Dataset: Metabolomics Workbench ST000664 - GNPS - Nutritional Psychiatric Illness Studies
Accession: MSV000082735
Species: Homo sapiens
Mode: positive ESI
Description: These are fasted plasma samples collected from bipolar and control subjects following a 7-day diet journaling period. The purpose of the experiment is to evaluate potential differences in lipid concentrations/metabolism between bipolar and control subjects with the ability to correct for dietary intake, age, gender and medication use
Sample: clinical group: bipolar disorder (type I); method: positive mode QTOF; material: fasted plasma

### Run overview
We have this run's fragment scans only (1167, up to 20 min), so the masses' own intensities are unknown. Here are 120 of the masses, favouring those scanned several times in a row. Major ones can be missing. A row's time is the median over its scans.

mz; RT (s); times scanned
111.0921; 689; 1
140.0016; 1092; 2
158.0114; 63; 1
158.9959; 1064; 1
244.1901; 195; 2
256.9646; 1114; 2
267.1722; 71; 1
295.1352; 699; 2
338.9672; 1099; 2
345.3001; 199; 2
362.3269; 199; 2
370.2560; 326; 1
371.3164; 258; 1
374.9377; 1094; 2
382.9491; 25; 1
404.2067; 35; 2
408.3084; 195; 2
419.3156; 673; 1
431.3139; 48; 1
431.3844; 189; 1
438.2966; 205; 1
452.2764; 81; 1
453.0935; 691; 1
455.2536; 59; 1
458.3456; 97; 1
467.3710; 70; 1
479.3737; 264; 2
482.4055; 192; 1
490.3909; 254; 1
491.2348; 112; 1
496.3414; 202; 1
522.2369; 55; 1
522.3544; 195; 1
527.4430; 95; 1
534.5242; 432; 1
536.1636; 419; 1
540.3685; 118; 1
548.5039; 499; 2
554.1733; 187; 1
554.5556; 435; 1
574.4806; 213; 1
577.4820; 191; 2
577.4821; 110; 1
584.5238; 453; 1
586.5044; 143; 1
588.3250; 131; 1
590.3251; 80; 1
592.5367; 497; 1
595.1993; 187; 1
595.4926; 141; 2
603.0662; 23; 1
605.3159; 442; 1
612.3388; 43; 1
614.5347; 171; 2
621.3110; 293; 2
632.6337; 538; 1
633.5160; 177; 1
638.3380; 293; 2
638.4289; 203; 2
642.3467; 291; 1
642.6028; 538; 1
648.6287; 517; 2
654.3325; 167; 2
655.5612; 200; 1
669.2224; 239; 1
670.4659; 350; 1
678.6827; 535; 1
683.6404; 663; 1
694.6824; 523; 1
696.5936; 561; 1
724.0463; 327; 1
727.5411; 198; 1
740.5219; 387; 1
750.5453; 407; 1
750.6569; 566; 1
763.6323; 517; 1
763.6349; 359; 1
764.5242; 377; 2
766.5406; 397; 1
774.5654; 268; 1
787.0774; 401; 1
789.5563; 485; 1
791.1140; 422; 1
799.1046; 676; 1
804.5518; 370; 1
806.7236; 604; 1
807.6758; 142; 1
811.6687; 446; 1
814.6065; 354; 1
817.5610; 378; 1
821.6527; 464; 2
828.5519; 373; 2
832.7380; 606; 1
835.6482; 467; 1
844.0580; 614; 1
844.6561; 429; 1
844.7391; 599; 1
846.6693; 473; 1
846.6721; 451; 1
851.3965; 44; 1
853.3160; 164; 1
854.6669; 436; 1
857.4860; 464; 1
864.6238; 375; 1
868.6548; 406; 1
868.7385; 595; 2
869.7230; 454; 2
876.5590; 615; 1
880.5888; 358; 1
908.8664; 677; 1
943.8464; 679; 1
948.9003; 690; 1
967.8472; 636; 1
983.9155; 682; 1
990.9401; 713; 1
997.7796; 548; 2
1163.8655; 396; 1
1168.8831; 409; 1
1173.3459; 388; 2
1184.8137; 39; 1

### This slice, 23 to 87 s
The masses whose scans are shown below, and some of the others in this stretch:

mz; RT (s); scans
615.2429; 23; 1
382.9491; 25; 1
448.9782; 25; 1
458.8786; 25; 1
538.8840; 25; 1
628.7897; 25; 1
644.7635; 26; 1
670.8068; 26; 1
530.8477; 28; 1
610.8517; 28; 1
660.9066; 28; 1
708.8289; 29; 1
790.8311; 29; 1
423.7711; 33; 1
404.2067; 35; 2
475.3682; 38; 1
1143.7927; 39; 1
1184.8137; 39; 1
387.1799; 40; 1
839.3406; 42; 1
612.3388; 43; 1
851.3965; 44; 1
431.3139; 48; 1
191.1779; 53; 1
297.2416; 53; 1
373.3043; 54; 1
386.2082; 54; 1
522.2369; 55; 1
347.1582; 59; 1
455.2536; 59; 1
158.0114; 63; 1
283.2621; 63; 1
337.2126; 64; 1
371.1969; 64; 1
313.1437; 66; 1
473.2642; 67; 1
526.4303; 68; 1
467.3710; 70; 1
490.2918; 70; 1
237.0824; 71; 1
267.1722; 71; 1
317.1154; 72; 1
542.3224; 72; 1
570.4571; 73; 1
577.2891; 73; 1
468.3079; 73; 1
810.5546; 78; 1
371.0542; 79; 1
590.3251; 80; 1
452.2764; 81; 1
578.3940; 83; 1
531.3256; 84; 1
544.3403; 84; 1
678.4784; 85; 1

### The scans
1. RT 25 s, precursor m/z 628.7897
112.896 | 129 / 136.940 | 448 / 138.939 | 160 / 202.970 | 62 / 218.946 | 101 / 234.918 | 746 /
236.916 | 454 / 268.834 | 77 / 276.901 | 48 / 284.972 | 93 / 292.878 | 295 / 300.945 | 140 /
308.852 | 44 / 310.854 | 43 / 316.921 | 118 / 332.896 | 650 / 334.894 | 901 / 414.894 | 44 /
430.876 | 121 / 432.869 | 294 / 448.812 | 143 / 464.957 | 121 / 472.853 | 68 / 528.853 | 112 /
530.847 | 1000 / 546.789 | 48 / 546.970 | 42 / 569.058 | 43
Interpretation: Likely inorganic or metal-containing ion.

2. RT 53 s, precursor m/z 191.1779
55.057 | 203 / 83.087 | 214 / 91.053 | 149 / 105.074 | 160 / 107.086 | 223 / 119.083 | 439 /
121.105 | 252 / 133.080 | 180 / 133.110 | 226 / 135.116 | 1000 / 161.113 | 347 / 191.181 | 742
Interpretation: Mass differences fit C4H8 to 135.116. Fragments with one fitting formula: 107.086 C8H11+. No formula scored well. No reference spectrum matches.

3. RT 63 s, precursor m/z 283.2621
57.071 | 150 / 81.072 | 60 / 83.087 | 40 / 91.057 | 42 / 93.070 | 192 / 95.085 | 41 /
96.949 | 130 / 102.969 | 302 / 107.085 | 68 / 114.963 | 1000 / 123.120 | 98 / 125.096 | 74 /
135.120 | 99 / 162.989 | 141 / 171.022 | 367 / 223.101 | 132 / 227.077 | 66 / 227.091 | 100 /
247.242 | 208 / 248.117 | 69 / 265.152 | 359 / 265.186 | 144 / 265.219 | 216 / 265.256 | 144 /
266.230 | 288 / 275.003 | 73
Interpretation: Mass differences fit 2 H2O to 247.242. Fragments with one fitting formula: 57.071 C4H9+. No formula scored well. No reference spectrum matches.

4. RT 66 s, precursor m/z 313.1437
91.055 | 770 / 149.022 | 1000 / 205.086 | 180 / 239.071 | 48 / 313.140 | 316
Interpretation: Composition C19H21O4+; not identified further.

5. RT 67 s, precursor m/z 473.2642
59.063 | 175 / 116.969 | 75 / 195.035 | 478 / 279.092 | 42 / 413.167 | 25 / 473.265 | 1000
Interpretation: Ion formula probably C22H43NaO7P+. Another ion of the same compound would help confirm this.

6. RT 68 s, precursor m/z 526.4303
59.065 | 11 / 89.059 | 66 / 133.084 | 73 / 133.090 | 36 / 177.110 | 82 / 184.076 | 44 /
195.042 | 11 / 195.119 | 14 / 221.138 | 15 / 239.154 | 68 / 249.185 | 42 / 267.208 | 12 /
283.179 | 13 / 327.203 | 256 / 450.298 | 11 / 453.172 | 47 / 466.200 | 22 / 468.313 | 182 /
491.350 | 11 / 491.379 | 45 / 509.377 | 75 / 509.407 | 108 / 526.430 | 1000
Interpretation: Ion formula probably C27H60NO8+.
Peaks: 526.430 precursor; 509.407 C27H57O8+ (NH3 lost); 327.203 C14H31O8+; 249.185 C16H25O2+; 239.154 C13H21NO3+•

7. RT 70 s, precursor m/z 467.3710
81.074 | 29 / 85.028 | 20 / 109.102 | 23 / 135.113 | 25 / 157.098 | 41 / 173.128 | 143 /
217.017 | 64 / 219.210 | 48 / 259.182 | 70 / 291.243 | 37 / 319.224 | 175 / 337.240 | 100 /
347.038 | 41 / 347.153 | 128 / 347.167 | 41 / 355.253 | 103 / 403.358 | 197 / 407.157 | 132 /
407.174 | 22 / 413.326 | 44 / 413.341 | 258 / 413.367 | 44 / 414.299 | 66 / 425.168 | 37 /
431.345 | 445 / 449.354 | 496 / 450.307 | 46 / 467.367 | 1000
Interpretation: Mass differences fit 3 H2O to 413.341, CH2O2 + H2O to 403.358. Fragments with one fitting formula: 135.113 C5H15N2O2+. No formula scored well. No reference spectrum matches.

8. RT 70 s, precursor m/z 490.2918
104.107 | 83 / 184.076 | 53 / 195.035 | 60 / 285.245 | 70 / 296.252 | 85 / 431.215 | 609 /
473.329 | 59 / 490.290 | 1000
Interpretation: A weak lead: LPC 14:0, C22H46NO7P, [M+Na]+.
Peaks: 490.290 precursor; 431.215 C19H37NaO7P+ (C3H9N lost); 285.245 C17H33O3+; 184.076 C12H10NO+; 104.107 C5H14NO+

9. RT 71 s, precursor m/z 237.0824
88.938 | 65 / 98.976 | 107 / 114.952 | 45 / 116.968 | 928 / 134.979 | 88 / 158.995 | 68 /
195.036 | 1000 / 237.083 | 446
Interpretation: Likely inorganic or metal-containing ion.

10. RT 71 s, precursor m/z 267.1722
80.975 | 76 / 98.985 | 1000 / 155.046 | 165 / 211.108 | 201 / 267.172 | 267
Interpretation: [M+H]+ of C12H27O4P, probably Tributyl phosphate, CCCCOP(=O)(OCCCC)OCCCC. A better scan would help confirm this.
Candidates for C12H27O4P [M+H]+, with the chance of each: Tributyl phosphate, CCCCOP(=O)(OCCCC)OCCCC: 0.70; Triisobutyl phosphate, CC(C)COP(=O)(OCC(C)C)OCC(C)C: 0.05; not listed: 0.25
Peaks: 267.172 precursor; 98.985 H4O4P+; 80.975 H2O3P+

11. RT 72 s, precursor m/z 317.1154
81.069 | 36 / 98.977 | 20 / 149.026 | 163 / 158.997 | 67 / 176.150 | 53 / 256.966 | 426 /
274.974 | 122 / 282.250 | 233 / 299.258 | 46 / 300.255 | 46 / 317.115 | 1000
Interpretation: Ion formula probably C16H22KO4+. This spectrum alone may not be enough to confirm it.

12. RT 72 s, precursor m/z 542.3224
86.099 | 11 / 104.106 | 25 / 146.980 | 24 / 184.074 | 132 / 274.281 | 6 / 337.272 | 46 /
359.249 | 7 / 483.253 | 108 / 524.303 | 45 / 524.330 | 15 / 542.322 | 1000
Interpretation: Ion formula probably C26H50NNaO7P+. Class: Glycerophospholipids.
Peaks: 542.322 precursor; 337.272 C19H38NaO3+; 104.106 C5H14NO+

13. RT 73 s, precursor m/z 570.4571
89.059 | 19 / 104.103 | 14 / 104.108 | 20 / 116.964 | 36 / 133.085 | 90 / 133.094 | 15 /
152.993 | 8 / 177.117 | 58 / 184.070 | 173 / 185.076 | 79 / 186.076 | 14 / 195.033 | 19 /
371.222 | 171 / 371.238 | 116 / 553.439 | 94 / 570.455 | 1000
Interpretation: Fragments with one fitting formula: 104.108 C5H14NO+, 89.059 C4H9O2+. No formula scored well. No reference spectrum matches.

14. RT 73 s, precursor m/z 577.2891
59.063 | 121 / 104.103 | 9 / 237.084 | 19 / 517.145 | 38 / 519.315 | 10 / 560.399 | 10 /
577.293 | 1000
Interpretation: Ion formula probably C29H47NaO8P+. Another ion of the same compound would help confirm this.

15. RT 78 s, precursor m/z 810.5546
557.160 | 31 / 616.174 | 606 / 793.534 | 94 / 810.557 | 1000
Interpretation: Likely formula C41H76O14 ([M+NH4]+, ion C41H80NO14+).

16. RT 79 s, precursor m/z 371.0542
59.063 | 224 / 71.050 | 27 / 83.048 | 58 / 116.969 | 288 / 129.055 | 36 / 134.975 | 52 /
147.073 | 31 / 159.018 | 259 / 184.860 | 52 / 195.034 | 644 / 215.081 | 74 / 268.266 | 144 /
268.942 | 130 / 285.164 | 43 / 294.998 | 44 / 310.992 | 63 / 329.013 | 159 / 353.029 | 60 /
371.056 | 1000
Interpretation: Likely metal adduct ion. A better scan would help confirm this.

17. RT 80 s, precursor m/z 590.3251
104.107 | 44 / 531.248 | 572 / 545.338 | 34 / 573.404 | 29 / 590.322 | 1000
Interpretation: Likely the lipid LPC 22:6 (C30H50NO7P, [M+Na]+).
Peaks: 590.322 precursor; 531.248 C27H41NaO7P+ (C3H9N lost); 104.107 C5H14NO+

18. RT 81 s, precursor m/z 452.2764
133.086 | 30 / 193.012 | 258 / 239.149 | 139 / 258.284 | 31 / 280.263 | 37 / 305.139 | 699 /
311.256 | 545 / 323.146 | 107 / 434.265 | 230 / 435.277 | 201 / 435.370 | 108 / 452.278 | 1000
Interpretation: Ion formula probably C21H43NO7P+. This spectrum alone may not be enough to confirm it.

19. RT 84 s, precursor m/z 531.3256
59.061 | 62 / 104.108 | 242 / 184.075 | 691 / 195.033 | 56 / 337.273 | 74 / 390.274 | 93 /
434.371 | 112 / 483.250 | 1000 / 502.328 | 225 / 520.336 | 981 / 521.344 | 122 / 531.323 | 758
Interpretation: Fragments with one fitting formula: 104.108 C5H14NO+, 59.061 C2H7N2+. Commonly read as 104.108 (choline), though other structures fit. No formula scored well. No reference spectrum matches.

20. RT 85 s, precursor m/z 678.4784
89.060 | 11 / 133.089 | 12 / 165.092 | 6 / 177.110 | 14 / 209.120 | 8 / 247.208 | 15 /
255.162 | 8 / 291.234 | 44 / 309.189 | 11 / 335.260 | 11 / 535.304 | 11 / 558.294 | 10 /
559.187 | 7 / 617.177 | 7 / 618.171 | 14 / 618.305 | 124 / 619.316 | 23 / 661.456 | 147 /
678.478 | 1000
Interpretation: Tentatively CCCCCCCCCc1ccc(OCCOCCOCCOCCOCCOCCOCCOCCOCCOCCO)cc1 or a related isomer (C35H64O11, [M+NH4]+).
Candidates for C35H64O11 [M+NH4]+, with the chance of each: CCCCCCCCCc1ccc(OCCOCCOCCOCCOCCOCCOCCOCCOCCOCCO)cc1: 0.39; CCCCCCC(C)(C)c1ccc(OCCOCCOCCOCCOCCOCCOCCOCCOCCOCCO)cc1: 0.07; CC(C)CCCCCCc1ccc(OCCOCCOCCOCCOCCOCCOCCOCCOCCOCCO)cc1: 0.06; CC(C)C(C)CC(C)(C)c1ccc(OCCOCCOCCOCCOCCOCCOCCOCCOCCOCCO)cc1: 0.05; CCC(C)CCC(CC)c1ccc(OCCOCCOCCOCCOCCOCCOCCOCCOCCOCCO)cc1: 0.05; not listed: 0.38
Peaks: 678.478 precursor; 661.456 C35H65O11+ (NH3 lost); 335.260 C21H35O3+; 291.234 C19H31O2+; 165.092 C10H13O2+; 89.060 C4H9O2+

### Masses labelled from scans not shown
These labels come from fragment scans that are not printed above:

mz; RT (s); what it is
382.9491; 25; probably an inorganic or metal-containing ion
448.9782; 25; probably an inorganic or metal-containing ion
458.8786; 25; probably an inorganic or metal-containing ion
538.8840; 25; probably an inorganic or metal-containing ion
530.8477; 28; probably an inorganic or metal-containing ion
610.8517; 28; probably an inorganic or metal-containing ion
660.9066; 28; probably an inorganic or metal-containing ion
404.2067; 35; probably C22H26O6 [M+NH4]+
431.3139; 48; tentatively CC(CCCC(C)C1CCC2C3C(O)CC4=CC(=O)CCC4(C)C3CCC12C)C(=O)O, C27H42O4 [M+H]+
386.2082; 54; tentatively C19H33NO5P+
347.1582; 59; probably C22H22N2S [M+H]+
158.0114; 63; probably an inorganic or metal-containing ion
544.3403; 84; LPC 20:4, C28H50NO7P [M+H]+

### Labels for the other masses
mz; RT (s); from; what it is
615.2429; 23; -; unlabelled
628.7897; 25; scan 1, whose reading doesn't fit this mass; unlabelled
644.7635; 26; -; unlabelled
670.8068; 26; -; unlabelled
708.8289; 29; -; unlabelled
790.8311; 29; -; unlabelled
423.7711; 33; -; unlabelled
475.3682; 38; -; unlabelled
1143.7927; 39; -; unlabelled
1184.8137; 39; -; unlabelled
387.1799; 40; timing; probably [M+H]+ of the molecule that gives 404.2067 (C22H26O6)
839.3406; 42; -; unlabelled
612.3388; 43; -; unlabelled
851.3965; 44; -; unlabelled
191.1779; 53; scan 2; unlabelled
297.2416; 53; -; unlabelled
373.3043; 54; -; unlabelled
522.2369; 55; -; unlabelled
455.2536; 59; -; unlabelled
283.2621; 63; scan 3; unlabelled
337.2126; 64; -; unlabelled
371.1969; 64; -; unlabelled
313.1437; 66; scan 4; probably C19H21O4+
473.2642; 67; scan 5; tentatively C22H43NaO7P+
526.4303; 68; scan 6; tentatively C27H60NO8+
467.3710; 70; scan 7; unlabelled
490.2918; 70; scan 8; tentatively LPC 14:0, C22H46NO7P [M+Na]+
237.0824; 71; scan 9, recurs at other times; probably an inorganic or metal-containing ion (perhaps background, or a peak's tail)
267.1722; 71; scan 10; likely Tributyl phosphate, C12H27O4P [M+H]+, usually a lab contaminant
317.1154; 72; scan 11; tentatively C16H22KO4+
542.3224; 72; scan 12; tentatively C26H50NNaO7P+
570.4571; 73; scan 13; unlabelled
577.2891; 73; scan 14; tentatively C29H47NaO8P+
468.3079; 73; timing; probably [M+H]+ of the molecule that gives 490.2918 (tentatively LPC 14:0)
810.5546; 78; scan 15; probably C41H76O14 [M+NH4]+
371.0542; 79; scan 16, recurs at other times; probably a metal adduct ion (perhaps background, or a peak's tail)
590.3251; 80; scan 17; likely LPC 22:6, C30H50NO7P [M+Na]+
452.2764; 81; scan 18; tentatively C21H43NO7P+
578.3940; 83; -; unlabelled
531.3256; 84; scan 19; unlabelled
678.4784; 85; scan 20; tentatively CCCCCCCCCc1ccc(OCCOCCOCCOCCOCCOCCOCCOCCOCCOCCO)cc1 or an isomer, C35H64O11 [M+NH4]+, usually a lab contaminant

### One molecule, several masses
- At 35 s, 2 masses probably come from one molecule, C22H26O6: 404.2067 [M+NH4]+ and 387.1799 [M+H]+.
- At 70 s, 2 masses probably come from one molecule, tentatively LPC 14:0 (C22H46NO7P): 490.2918 [M+Na]+ and 468.3079 [M+H]+.